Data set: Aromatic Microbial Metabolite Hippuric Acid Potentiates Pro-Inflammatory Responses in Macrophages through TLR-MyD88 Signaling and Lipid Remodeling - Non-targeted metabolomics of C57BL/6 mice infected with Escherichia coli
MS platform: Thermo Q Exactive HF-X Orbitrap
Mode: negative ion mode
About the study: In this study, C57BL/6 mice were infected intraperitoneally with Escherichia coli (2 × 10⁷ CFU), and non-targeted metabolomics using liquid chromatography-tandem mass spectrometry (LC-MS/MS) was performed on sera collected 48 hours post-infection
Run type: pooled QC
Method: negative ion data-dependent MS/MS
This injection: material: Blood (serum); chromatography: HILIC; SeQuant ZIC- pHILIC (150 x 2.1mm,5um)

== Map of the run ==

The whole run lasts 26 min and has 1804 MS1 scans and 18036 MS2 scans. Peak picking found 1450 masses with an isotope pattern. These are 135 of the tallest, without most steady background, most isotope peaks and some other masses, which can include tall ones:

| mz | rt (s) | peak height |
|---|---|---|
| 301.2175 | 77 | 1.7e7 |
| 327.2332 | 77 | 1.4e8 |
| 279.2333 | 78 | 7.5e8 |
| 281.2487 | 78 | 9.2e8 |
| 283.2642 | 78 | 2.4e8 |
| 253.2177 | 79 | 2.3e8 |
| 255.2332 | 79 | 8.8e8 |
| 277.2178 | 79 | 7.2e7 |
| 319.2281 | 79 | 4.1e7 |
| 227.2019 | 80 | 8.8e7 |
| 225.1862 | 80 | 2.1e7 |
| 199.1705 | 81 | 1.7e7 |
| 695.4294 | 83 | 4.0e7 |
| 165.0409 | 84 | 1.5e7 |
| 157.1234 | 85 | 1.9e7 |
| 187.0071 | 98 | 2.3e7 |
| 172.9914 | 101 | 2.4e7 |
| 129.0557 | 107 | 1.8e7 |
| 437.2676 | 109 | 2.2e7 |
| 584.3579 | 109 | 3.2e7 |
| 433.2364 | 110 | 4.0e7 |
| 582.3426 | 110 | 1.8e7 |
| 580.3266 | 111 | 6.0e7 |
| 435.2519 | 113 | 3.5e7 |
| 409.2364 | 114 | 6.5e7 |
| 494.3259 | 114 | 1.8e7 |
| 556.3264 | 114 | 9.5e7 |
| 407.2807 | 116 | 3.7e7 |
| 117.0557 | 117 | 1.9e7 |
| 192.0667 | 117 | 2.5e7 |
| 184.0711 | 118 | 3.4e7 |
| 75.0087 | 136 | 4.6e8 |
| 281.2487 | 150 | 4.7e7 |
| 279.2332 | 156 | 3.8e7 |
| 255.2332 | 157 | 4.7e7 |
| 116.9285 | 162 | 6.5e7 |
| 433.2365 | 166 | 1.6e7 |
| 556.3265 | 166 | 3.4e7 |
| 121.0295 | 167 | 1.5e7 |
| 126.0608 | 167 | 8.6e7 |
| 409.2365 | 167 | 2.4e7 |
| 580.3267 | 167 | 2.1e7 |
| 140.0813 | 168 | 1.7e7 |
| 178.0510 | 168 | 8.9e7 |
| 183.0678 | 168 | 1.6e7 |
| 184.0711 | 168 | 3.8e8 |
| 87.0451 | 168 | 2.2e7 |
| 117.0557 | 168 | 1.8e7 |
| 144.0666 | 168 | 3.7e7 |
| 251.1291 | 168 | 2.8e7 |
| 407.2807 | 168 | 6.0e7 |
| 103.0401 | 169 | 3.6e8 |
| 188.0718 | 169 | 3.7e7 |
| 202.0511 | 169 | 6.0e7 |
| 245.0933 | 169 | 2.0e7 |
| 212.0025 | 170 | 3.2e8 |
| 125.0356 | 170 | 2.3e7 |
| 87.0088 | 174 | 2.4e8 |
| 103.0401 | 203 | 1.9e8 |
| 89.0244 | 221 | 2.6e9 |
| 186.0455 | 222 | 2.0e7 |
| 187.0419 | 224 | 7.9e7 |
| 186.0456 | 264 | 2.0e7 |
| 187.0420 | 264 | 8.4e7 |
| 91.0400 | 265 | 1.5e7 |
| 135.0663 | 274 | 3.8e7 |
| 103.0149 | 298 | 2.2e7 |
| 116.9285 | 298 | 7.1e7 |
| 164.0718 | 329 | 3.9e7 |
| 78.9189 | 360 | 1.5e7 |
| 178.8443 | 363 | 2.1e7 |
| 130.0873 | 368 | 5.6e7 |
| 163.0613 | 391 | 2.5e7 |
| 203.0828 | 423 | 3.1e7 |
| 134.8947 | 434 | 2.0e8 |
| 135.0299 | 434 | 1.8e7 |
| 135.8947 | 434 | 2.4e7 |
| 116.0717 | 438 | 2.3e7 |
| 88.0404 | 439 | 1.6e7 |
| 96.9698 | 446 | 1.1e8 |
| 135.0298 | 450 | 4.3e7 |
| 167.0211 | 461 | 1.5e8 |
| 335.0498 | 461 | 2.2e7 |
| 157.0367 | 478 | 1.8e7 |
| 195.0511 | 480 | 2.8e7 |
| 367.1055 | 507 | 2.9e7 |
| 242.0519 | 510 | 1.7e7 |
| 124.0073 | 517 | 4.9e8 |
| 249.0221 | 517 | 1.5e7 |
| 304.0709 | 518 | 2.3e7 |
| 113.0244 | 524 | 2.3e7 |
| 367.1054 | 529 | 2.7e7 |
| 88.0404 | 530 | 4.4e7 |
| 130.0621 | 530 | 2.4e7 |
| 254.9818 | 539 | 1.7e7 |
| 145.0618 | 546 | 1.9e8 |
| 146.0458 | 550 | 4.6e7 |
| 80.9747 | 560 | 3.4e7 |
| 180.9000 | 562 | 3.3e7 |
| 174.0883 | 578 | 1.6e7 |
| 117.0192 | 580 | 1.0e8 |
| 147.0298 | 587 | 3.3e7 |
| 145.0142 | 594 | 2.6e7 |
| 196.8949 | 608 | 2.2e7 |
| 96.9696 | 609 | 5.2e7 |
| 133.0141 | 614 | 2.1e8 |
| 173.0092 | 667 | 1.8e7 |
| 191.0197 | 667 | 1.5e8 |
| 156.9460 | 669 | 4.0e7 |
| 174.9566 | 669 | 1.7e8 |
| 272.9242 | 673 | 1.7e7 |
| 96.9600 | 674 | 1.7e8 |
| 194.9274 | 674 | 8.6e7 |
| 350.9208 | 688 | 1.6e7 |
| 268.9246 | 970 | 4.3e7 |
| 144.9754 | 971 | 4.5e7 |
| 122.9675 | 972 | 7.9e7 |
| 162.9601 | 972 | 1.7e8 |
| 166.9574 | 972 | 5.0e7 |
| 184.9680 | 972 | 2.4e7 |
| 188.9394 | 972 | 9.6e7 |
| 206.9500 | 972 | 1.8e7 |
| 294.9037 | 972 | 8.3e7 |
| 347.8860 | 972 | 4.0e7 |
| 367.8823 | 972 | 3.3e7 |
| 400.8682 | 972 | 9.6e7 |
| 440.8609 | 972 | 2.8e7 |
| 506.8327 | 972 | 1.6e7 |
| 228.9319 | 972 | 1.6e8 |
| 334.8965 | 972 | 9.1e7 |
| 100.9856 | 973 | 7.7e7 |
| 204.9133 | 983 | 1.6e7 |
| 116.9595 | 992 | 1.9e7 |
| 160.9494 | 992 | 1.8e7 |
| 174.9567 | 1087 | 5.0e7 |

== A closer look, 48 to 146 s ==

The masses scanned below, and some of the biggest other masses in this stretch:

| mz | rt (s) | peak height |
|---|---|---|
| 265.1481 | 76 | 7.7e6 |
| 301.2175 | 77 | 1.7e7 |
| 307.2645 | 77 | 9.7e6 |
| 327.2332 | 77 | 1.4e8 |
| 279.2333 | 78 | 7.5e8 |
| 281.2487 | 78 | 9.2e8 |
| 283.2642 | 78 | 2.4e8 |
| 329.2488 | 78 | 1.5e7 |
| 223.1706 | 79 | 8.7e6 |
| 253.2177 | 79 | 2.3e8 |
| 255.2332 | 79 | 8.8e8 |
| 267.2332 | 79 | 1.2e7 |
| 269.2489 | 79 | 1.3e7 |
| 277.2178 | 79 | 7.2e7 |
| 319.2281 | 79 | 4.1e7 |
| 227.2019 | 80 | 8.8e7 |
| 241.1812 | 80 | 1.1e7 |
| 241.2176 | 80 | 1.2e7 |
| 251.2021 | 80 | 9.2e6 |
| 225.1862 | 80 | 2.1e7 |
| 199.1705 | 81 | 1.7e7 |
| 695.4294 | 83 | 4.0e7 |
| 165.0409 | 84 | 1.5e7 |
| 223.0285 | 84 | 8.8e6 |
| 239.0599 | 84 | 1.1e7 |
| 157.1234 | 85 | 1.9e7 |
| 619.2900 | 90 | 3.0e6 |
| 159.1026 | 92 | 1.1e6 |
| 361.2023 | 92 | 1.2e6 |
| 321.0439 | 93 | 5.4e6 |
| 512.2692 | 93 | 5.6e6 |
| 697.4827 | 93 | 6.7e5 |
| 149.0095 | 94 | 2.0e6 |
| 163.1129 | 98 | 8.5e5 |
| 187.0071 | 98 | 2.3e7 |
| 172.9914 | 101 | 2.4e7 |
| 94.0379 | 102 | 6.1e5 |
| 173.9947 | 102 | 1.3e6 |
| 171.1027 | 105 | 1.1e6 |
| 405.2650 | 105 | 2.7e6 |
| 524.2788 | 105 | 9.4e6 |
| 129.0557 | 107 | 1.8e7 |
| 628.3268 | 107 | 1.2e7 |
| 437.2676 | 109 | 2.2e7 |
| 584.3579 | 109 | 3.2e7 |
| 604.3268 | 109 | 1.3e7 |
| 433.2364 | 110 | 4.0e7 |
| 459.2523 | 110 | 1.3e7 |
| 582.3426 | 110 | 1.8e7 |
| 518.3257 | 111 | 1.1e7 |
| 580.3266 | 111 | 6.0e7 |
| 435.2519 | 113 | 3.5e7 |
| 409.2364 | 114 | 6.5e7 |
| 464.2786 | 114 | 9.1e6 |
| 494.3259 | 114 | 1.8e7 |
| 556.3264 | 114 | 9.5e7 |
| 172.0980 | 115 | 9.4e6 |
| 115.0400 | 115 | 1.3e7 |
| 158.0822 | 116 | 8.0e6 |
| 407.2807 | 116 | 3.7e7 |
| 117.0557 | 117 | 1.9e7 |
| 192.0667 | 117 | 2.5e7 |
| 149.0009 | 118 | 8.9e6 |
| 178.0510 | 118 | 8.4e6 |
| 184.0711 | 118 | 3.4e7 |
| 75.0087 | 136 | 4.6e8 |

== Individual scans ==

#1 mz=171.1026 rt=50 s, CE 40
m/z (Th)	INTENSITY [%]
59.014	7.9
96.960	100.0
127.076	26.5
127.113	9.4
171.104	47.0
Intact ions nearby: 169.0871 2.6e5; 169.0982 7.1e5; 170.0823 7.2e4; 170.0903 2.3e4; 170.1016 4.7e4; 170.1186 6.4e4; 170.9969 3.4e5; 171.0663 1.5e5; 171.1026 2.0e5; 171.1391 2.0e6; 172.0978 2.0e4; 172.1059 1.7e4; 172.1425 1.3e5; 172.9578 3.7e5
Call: Ion formula probably C9H15O3-. The spectrum may be mixed.

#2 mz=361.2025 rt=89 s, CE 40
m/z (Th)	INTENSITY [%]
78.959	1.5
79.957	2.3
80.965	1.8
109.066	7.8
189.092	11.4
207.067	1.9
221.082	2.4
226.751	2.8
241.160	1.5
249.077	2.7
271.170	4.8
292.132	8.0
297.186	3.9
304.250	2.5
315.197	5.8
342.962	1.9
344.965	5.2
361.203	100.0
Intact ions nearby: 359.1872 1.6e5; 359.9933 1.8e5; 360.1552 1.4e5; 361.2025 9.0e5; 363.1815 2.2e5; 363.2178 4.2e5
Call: Ion formula C21H29O5-; adduct and structure open. Confidence 0.98.
Peaks:
- m/z 361.203 precursor
- m/z 315.197 C20H27O3- loss of CH2O2
- m/z 297.186 C20H25O2- loss of CH2O2 + H2O
- m/z 292.132 C16H20O5-•
- m/z 271.170 C18H23O2- loss of C3H6O3
- m/z 249.077 C13H13O5-
- m/z 241.160 C17H21O-
- m/z 221.082 C12H13O4-
- m/z 207.067 C11H11O4-
- m/z 189.092 C12H13O2-
- m/z 109.066 C7H9O-

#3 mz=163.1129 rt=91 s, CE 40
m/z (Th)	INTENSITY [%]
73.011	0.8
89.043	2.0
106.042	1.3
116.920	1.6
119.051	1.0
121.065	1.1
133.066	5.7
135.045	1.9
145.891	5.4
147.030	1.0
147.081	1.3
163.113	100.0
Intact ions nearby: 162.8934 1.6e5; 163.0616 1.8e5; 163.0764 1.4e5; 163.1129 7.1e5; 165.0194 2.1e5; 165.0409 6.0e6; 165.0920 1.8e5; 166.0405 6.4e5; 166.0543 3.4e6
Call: Likely formula C11H16O ([M-H]-, ion C11H15O-).

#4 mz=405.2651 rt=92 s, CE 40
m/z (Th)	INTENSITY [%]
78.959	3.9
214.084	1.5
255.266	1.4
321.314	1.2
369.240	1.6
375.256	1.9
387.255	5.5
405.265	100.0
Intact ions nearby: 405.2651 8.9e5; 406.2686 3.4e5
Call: Likely formula C24H38O5 ([M-H]-, ion C24H37O5-).

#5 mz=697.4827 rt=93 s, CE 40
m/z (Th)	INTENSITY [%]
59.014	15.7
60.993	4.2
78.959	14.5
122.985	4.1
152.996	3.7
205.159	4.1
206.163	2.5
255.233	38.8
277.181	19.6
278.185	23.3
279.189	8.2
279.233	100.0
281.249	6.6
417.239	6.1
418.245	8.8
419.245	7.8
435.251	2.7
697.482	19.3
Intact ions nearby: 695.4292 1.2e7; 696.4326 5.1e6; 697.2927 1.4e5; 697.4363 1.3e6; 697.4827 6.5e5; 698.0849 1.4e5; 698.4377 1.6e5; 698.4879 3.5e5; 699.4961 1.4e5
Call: Tentatively the lipid PA 36:3 (C39H71O8P, [M-H]-). Confidence 0.53. The spectrum may be mixed.
Peaks:
- m/z 697.482 precursor
- m/z 281.249 C18H33O2-
- m/z 279.233 C18H31O2-
- m/z 277.181 C17H25O3-
- m/z 255.233 C16H31O2-
- m/z 205.159 C14H21O-
- m/z 122.985 C2H4O4P-
- m/z 78.959 O3P-
- m/z 60.993 CHO3-
- m/z 59.014 C2H3O2-

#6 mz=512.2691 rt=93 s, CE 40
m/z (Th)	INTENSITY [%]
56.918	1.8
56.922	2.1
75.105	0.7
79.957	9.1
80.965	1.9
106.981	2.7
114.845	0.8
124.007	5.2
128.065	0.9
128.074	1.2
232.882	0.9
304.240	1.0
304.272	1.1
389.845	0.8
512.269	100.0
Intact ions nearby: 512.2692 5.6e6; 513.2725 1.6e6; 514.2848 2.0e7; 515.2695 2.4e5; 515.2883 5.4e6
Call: Likely formula C26H43NO7S ([M-H]-, ion C26H42NO7S-). Confidence 0.94. Class: Steroids and steroid derivatives.
Candidates for C26H43NO7S [M-H]-, with the chance of each:
- CC(C=CC(=O)NCCS(=O)(=O)O)C1CCC2C3C(O)C(O)C4CC(O)CCC4(C)C3CCC12C: 0.09
- CC(CCC(=O)NCCS(=O)(=O)O)C1CCC2C3C(O)C=C4CC(O)CCC4(C)C3CC(O)C12C (in silico): 0.04
- none of these: 0.87
Peaks:
- m/z 512.269 precursor
- m/z 124.007 C2H6NO3S-
- m/z 106.981 C2H3O3S-
- m/z 80.965 HO3S-

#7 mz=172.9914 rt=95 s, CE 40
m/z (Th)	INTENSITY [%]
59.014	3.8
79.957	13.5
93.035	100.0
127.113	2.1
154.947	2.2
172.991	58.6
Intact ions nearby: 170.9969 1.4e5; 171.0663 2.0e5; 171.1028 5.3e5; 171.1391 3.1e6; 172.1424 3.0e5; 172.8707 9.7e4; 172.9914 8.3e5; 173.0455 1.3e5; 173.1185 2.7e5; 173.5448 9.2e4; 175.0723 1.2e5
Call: [M-H]- of C6H6O4S; best candidate, uncertain: Phenylsulfate, O=S(=O)(O)Oc1ccccc1. Confidence 0.53.
Candidates for C6H6O4S [M-H]-, with the chance of each:
- Phenylsulfate, O=S(=O)(O)Oc1ccccc1: 0.53
- O-phenolsulfonic acid, O=S(=O)(O)c1ccccc1O: 0.04
- none of these: 0.43
Peaks:
- m/z 172.991 precursor
- m/z 93.035 C6H5O- loss of SO3

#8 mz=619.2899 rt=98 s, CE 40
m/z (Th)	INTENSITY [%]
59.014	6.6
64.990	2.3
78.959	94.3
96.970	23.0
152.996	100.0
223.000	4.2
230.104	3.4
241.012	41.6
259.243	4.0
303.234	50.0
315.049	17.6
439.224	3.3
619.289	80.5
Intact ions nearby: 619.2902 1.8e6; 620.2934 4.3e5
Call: LPI 20:4, C29H49O12P, [M-H]-; lysophosphatidylinositol by its class-specific fragments.
Peaks:
- m/z 619.289 precursor
- m/z 315.049 C9H16O10P-
- m/z 303.234 C20H31O2-
- m/z 241.012 C6H10O8P-
- m/z 223.000 C6H8O7P-
- m/z 152.996 C3H6O5P-
- m/z 96.970 H2O4P-
- m/z 78.959 O3P-
- m/z 59.014 C2H3O2-

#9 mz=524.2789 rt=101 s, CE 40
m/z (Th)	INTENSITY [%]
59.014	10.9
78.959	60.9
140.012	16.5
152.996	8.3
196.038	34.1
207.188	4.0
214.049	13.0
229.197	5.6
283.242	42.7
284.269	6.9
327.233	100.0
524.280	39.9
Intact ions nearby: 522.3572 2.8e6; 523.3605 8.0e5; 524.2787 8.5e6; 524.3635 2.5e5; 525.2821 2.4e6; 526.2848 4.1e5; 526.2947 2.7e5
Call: [M-H]- of LPE 22:6, C27H44NO7P (rule-based lipid annotation).
Peaks:
- m/z 524.280 precursor
- m/z 327.233 C22H31O2-
- m/z 229.197 C17H25-
- m/z 214.049 C5H13NO6P-
- m/z 196.038 C5H11NO5P-
- m/z 152.996 C3H6O5P-
- m/z 140.012 C2H7NO4P-
- m/z 78.959 O3P-
- m/z 59.014 C2H3O2-

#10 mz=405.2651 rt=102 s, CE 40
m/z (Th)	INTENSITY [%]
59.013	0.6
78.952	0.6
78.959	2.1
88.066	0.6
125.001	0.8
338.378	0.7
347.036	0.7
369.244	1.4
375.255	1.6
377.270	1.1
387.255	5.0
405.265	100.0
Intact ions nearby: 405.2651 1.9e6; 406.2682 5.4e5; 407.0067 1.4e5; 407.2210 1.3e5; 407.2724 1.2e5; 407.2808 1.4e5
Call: Likely formula C24H38O5 ([M-H]-, ion C24H37O5-). Confidence 0.96. Class: Steroids and steroid derivatives.
Candidates for C24H38O5 [M-H]-, with the chance of each:
- CC(CCC(=O)O)C1CCC2C3C(O)C(=O)C4CC(O)CCC4(C)C3CCC12C: 0.12
- none of these: 0.88
Peaks:
- m/z 405.265 precursor
- m/z 387.255 C24H35O4- loss of H2O
- m/z 377.270 C23H37O4- loss of CO
- m/z 375.255 C23H35O4- loss of CH2O
- m/z 369.244 C24H33O3- loss of 2 H2O
- m/z 59.013 C2H3O2-

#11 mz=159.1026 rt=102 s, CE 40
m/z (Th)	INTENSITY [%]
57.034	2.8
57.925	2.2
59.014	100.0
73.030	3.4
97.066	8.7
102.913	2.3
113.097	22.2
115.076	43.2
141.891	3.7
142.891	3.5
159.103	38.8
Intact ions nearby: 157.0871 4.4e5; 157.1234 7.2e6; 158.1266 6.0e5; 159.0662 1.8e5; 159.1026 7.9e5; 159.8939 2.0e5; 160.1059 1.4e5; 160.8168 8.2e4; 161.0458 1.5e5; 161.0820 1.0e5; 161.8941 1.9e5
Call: Ion formula C8H15O3-; adduct and structure open. Confidence 0.99.
Peaks:
- m/z 159.103 precursor
- m/z 115.076 C6H11O2- loss of C2H4O
- m/z 113.097 C7H13O- loss of CH2O2
- m/z 97.066 C6H9O- loss of C2H6O2
- m/z 59.014 C2H3O2-

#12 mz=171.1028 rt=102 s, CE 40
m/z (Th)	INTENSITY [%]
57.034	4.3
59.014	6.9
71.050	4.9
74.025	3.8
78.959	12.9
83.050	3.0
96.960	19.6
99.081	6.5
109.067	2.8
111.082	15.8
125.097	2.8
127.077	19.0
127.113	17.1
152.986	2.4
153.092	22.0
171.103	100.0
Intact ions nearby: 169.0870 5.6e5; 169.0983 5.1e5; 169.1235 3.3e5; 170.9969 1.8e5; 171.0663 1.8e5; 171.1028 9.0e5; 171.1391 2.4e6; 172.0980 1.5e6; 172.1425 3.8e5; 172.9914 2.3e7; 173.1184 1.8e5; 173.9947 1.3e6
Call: Ion formula C9H15O3-; adduct and structure open. May be an in-source fragment. Confidence 1.00.
Peaks:
- m/z 171.103 precursor
- m/z 153.092 C9H13O2- loss of H2O
- m/z 127.113 C8H15O- loss of CO2
- m/z 127.077 C7H11O2- loss of C2H4O
- m/z 125.097 C8H13O- loss of CH2O2
- m/z 111.082 C7H11O- loss of C2H4O2
- m/z 109.067 C7H9O- loss of C2H6O2
- m/z 99.081 C6H11O- loss of C3H4O2
- m/z 83.050 C5H7O- loss of C4H8O2
- m/z 71.050 C4H7O-
- m/z 59.014 C2H3O2-
- m/z 57.034 C3H5O-

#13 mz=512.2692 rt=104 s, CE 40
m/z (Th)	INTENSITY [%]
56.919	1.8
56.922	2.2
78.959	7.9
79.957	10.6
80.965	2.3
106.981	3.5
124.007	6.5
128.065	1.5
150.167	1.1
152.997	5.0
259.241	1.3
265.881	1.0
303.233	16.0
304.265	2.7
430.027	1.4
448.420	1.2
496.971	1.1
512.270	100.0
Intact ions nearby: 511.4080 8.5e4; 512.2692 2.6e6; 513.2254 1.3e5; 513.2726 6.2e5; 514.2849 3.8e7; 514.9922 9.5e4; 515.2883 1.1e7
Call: Likely formula C26H43NO7S ([M-H]-, ion C26H42NO7S-). Confidence 0.84. Class: Steroids and steroid derivatives.
Candidates for C26H43NO7S [M-H]-, with the chance of each:
- 7-oxo-taurodeoxycholate, CC(CCC(=O)NCCS(=O)(=O)O)C1CCC2C3C(=O)CC4CC(O)CCC4(C)C3CC(O)C12C: 0.35
- CC(C=CC(=O)NCCS(=O)(=O)O)C1CCC2C3C(O)C(O)C4CC(O)CCC4(C)C3CCC12C: 0.16
- none of these: 0.49
Peaks:
- m/z 512.270 precursor
- m/z 304.265 C20H34NO-
- m/z 303.233 C20H31O2-
- m/z 124.007 C2H6NO3S-
- m/z 106.981 C2H3O3S-

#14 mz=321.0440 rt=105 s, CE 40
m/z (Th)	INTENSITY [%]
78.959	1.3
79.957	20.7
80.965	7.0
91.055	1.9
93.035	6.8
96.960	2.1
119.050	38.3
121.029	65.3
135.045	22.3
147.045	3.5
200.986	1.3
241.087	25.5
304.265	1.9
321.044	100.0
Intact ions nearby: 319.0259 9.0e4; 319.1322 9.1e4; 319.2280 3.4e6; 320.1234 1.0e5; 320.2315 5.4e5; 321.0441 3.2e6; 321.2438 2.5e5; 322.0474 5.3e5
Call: Tentatively O=S(=O)(O)Oc1ccc(C2COc3cc(O)ccc3C2)cc1 or a related isomer (C15H14O6S, [M-H]-). Confidence 0.52.
Candidates for C15H14O6S [M-H]-, with the chance of each:
- O=S(=O)(O)Oc1ccc(C2COc3cc(O)ccc3C2)cc1: 0.29
- O=S(=O)(O)Oc1ccc(C2CCc3ccc(O)cc3O2)cc1 (in silico): 0.03
- none of these: 0.68
Peaks:
- m/z 321.044 precursor
- m/z 241.087 C15H13O3- loss of SO3
- m/z 147.045 C9H7O2-
- m/z 135.045 C8H7O2-
- m/z 121.029 C7H5O2-
- m/z 119.050 C8H7O-
- m/z 93.035 C6H5O-
- m/z 80.965 HO3S-

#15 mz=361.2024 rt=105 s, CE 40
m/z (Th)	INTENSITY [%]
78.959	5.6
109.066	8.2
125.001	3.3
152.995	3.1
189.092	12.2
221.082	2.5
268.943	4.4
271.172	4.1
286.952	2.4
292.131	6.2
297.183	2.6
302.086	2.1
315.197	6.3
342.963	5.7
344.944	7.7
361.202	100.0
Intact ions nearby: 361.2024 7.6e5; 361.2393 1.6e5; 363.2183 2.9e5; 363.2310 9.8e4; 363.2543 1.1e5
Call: Precursor loses CH2O2 to 315.197. No confident formula. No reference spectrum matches.

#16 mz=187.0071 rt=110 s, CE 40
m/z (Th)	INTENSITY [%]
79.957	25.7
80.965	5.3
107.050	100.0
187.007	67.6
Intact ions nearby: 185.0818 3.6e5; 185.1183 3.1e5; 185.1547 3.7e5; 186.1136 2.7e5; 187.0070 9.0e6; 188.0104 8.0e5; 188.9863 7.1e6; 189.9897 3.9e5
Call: [M-H]- of C7H8O4S, probably p-Cresol sulfate, Cc1ccc(OS(=O)(=O)O)cc1. Confidence 0.74. Class: Organic sulfuric acids and derivatives.
Candidates for C7H8O4S [M-H]-, with the chance of each:
- p-Cresol sulfate, Cc1ccc(OS(=O)(=O)O)cc1: 0.74
- o-cresol sulfate, Cc1ccccc1OS(=O)(=O)O: 0.05
- none of these: 0.21
Peaks:
- m/z 187.007 precursor
- m/z 107.050 C7H7O- (*Oc1ccc(C)cc1)
- m/z 80.965 HO3S-

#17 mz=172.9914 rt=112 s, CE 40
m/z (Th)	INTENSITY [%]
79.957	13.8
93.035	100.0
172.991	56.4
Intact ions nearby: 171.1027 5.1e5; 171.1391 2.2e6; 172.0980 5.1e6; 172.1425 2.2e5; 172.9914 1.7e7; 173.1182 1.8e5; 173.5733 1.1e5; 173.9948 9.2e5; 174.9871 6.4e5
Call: C6H6O4S, seen as [M-H]-; assigned to Phenylsulfate, O=S(=O)(O)Oc1ccccc1. Confidence 0.94. Class: Organic sulfuric acids and derivatives.
Candidates for C6H6O4S [M-H]-, with the chance of each:
- Phenylsulfate, O=S(=O)(O)Oc1ccccc1: 0.94
- none of these: 0.06
Peaks:
- m/z 172.991 precursor
- m/z 93.035 C6H5O- (*Oc1ccccc1)

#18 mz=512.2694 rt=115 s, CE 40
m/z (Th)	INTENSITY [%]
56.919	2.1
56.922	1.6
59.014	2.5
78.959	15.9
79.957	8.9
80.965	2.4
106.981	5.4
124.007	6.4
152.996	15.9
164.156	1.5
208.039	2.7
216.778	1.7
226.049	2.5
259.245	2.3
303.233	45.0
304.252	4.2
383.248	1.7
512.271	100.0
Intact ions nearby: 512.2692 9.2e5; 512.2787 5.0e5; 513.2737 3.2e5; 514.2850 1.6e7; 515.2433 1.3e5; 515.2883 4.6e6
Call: Likely formula C26H43NO7S ([M-H]-, ion C26H42NO7S-). Confidence 0.84. Class: Steroids and steroid derivatives.
Candidates for C26H43NO7S [M-H]-, with the chance of each:
- 7-oxo-taurodeoxycholate, CC(CCC(=O)NCCS(=O)(=O)O)C1CCC2C3C(=O)CC4CC(O)CCC4(C)C3CC(O)C12C: 0.35
- CC(C=CC(=O)NCCS(=O)(=O)O)C1CCC2C3C(O)C(O)C4CC(O)CCC4(C)C3CCC12C: 0.16
- none of these: 0.49
Peaks:
- m/z 512.271 precursor
- m/z 303.233 C20H31O2-
- m/z 124.007 C2H6NO3S-
- m/z 106.981 C2H3O3S-
- m/z 59.014 C2H3O2-

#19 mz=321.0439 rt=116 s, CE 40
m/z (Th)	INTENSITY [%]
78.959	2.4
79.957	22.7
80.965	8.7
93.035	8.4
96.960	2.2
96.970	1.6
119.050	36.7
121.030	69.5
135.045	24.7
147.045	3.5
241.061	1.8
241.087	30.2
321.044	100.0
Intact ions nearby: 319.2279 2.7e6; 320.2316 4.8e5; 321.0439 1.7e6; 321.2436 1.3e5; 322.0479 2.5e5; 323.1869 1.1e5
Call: Tentatively O=S(=O)(O)Oc1ccc(C2COc3cc(O)ccc3C2)cc1 or a related isomer (C15H14O6S, [M-H]-). Confidence 0.52.
Candidates for C15H14O6S [M-H]-, with the chance of each:
- O=S(=O)(O)Oc1ccc(C2COc3cc(O)ccc3C2)cc1: 0.29
- O=S(=O)(O)Oc1ccc(C2CCc3ccc(O)cc3O2)cc1 (in silico): 0.03
- none of these: 0.68
Peaks:
- m/z 321.044 precursor
- m/z 241.087 C15H13O3- loss of SO3
- m/z 147.045 C9H7O2-
- m/z 135.045 C8H7O2-
- m/z 121.030 C7H5O2-
- m/z 119.050 C8H7O-
- m/z 93.035 C6H5O-
- m/z 80.965 HO3S-

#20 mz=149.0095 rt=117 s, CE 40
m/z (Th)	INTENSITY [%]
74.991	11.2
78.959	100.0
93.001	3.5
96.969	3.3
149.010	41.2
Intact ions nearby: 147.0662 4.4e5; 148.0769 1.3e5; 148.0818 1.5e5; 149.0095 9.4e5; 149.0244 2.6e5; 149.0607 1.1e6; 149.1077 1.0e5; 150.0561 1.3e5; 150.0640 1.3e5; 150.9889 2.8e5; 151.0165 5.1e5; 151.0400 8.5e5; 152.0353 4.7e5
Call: Reads as inorganic or metal-containing ion. Confidence 0.80. The spectrum may be mixed.

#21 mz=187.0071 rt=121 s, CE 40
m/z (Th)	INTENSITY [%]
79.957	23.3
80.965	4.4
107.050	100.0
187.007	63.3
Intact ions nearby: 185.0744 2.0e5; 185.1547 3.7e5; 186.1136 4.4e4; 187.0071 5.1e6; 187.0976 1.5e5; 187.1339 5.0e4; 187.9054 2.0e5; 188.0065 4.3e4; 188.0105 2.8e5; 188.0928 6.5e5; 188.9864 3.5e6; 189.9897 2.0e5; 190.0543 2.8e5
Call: [M-H]- of C7H8O4S, probably p-Cresol sulfate, Cc1ccc(OS(=O)(=O)O)cc1. Confidence 0.74. Class: Organic sulfuric acids and derivatives.
Candidates for C7H8O4S [M-H]-, with the chance of each:
- p-Cresol sulfate, Cc1ccc(OS(=O)(=O)O)cc1: 0.74
- o-cresol sulfate, Cc1ccccc1OS(=O)(=O)O: 0.05
- none of these: 0.21
Peaks:
- m/z 187.007 precursor
- m/z 107.050 C7H7O- (*Oc1ccc(C)cc1)
- m/z 80.965 HO3S-

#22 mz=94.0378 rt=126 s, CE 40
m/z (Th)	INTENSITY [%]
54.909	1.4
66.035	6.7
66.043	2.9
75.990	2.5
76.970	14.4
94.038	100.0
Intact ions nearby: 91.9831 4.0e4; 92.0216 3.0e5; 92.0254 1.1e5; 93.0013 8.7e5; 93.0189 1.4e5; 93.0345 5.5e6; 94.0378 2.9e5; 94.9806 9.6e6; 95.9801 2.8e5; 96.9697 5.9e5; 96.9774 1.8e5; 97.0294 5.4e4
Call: Precursor loses CO to 66.043. No confident formula. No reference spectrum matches.

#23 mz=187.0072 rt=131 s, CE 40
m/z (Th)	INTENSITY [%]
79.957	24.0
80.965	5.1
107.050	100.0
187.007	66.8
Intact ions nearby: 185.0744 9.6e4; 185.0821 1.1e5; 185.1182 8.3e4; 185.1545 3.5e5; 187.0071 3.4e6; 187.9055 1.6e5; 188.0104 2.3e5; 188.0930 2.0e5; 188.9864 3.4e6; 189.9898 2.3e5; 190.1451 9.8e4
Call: Likely formula C7H8O4S ([M-H]-, ion C7H7O4S-). Confidence 1.00. Class: Organic sulfuric acids and derivatives.
Candidates for C7H8O4S [M-H]-, with the chance of each:
- p-Cresol sulfate, Cc1ccc(OS(=O)(=O)O)cc1: 0.31
- (3-methylphenyl) hydrogen sulfate, Cc1cccc(OS(=O)(=O)O)c1: 0.10
- o-cresol sulfate, Cc1ccccc1OS(=O)(=O)O: 0.08
- none of these: 0.51
Peaks:
- m/z 187.007 precursor
- m/z 107.050 C7H7O- loss of SO3
- m/z 80.965 HO3S-

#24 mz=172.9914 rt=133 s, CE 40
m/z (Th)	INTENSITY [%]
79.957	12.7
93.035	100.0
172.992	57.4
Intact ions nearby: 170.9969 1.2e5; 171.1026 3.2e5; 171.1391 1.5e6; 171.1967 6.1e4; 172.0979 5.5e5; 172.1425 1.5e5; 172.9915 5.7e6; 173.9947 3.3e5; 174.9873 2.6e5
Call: C6H6O4S, seen as [M-H]-; assigned to Phenylsulfate, O=S(=O)(O)Oc1ccccc1. Confidence 0.91.
Candidates for C6H6O4S [M-H]-, with the chance of each:
- Phenylsulfate, O=S(=O)(O)Oc1ccccc1: 0.91
- none of these: 0.09
Peaks:
- m/z 172.992 precursor
- m/z 93.035 C6H5O- (*Oc1ccccc1)

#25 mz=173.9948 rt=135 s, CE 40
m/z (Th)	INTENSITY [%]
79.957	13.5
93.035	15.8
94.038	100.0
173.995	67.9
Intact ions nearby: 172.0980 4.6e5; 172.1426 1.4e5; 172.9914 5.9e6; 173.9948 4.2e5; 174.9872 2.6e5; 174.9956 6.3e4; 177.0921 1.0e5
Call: Ion formula C6H5O4S-; adduct and structure open. What was isolated is the M+1 isotope of that ion.

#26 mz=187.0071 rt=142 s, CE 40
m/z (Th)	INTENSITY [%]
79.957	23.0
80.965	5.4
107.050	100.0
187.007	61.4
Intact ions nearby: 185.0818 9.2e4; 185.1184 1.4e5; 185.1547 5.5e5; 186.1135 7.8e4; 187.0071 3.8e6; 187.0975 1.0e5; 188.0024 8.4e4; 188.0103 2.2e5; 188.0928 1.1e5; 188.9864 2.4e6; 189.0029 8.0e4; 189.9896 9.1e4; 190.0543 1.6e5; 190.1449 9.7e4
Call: [M-H]- of C7H8O4S, probably p-Cresol sulfate, Cc1ccc(OS(=O)(=O)O)cc1. Confidence 0.74. Class: Organic sulfuric acids and derivatives.
Candidates for C7H8O4S [M-H]-, with the chance of each:
- p-Cresol sulfate, Cc1ccc(OS(=O)(=O)O)cc1: 0.74
- o-cresol sulfate, Cc1ccccc1OS(=O)(=O)O: 0.05
- none of these: 0.21
Peaks:
- m/z 187.007 precursor
- m/z 107.050 C7H7O- (*Oc1ccc(C)cc1)
- m/z 80.965 HO3S-

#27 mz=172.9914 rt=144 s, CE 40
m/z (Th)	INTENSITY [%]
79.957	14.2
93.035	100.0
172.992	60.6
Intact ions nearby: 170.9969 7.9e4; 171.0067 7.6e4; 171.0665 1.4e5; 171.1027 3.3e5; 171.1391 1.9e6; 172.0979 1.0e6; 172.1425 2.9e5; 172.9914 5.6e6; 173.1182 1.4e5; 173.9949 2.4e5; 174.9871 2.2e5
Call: C6H6O4S, seen as [M-H]-; assigned to Phenylsulfate, O=S(=O)(O)Oc1ccccc1. Confidence 0.94. Class: Organic sulfuric acids and derivatives.
Candidates for C6H6O4S [M-H]-, with the chance of each:
- Phenylsulfate, O=S(=O)(O)Oc1ccccc1: 0.94
- none of these: 0.06
Peaks:
- m/z 172.992 precursor
- m/z 93.035 C6H5O- (*Oc1ccccc1)

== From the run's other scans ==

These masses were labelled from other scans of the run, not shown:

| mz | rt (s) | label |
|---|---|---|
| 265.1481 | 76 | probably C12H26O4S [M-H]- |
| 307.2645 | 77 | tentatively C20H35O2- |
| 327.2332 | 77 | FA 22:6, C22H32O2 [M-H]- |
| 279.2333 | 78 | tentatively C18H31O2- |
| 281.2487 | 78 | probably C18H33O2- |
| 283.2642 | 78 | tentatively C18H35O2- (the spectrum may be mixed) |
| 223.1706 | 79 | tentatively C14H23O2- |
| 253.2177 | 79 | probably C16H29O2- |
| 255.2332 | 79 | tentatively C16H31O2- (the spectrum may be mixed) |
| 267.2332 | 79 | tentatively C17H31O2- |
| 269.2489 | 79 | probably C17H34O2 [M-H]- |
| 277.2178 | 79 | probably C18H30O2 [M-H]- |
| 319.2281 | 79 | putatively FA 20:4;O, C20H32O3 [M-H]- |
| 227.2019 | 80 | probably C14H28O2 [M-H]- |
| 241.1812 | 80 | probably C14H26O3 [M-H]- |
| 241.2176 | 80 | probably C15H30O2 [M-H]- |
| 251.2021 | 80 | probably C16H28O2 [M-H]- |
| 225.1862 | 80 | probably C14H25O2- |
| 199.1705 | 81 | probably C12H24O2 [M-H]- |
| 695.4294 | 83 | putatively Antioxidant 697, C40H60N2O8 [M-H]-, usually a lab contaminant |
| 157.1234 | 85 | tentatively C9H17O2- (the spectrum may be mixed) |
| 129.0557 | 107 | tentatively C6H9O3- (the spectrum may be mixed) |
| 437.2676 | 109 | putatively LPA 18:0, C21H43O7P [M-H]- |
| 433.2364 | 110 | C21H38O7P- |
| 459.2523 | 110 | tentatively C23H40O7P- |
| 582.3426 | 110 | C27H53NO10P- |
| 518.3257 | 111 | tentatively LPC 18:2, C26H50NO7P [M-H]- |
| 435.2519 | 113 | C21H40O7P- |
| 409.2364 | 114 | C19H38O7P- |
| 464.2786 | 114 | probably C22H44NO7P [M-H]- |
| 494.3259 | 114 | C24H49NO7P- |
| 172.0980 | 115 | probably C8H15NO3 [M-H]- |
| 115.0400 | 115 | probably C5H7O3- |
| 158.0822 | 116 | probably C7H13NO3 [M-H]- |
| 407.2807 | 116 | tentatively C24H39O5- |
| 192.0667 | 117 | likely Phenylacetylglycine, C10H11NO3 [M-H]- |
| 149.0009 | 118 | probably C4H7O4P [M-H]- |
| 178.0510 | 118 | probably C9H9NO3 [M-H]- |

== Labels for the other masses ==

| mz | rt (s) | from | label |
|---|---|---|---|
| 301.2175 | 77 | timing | probably [M-H-H2O]- of the molecule that gives 319.2281 (putatively FA 20:4;O) |
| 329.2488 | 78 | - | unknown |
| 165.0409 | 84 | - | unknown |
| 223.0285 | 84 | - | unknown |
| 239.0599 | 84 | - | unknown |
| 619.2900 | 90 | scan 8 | LPI 20:4, C29H49O12P [M-H]- |
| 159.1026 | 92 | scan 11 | C8H15O3- |
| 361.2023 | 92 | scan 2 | C21H29O5- |
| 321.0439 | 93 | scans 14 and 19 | tentatively O=S(=O)(O)Oc1ccc(C2COc3cc(O)ccc3C2)cc1 or an isomer, C15H14O6S [M-H]- |
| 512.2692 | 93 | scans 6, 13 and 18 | probably C26H43NO7S [M-H]- |
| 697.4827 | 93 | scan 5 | tentatively PA 36:3, C39H71O8P [M-H]- (the spectrum may be mixed) |
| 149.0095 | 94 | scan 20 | probably an inorganic or metal-containing ion |
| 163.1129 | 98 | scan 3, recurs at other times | probably C11H16O [M-H]- (perhaps background, or a peak's tail) |
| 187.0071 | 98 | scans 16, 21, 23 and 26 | likely p-Cresol sulfate, C7H8O4S [M-H]- |
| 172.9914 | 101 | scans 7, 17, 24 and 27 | Phenylsulfate, C6H6O4S [M-H]- |
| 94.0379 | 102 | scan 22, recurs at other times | unknown (perhaps background, or a peak's tail) |
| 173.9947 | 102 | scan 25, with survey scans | probably an isotope peak of 172.9914 |
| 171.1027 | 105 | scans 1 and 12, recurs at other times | tentatively C9H15O3- (the spectrum may be mixed) (perhaps background, or a peak's tail) |
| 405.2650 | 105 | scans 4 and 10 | probably C24H38O5 [M-H]- |
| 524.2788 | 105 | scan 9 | LPE 22:6, C27H44NO7P [M-H]- |
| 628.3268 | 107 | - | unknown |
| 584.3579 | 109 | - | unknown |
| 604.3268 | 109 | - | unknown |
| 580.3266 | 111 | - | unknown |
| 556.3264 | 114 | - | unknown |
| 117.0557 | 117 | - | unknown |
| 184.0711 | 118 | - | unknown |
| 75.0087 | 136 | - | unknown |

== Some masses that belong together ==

- At 79 s, 2 masses probably come from one molecule, putatively FA 20:4;O (C20H32O3): 319.2281 [M-H]- and 301.2175 [M-H-H2O]-.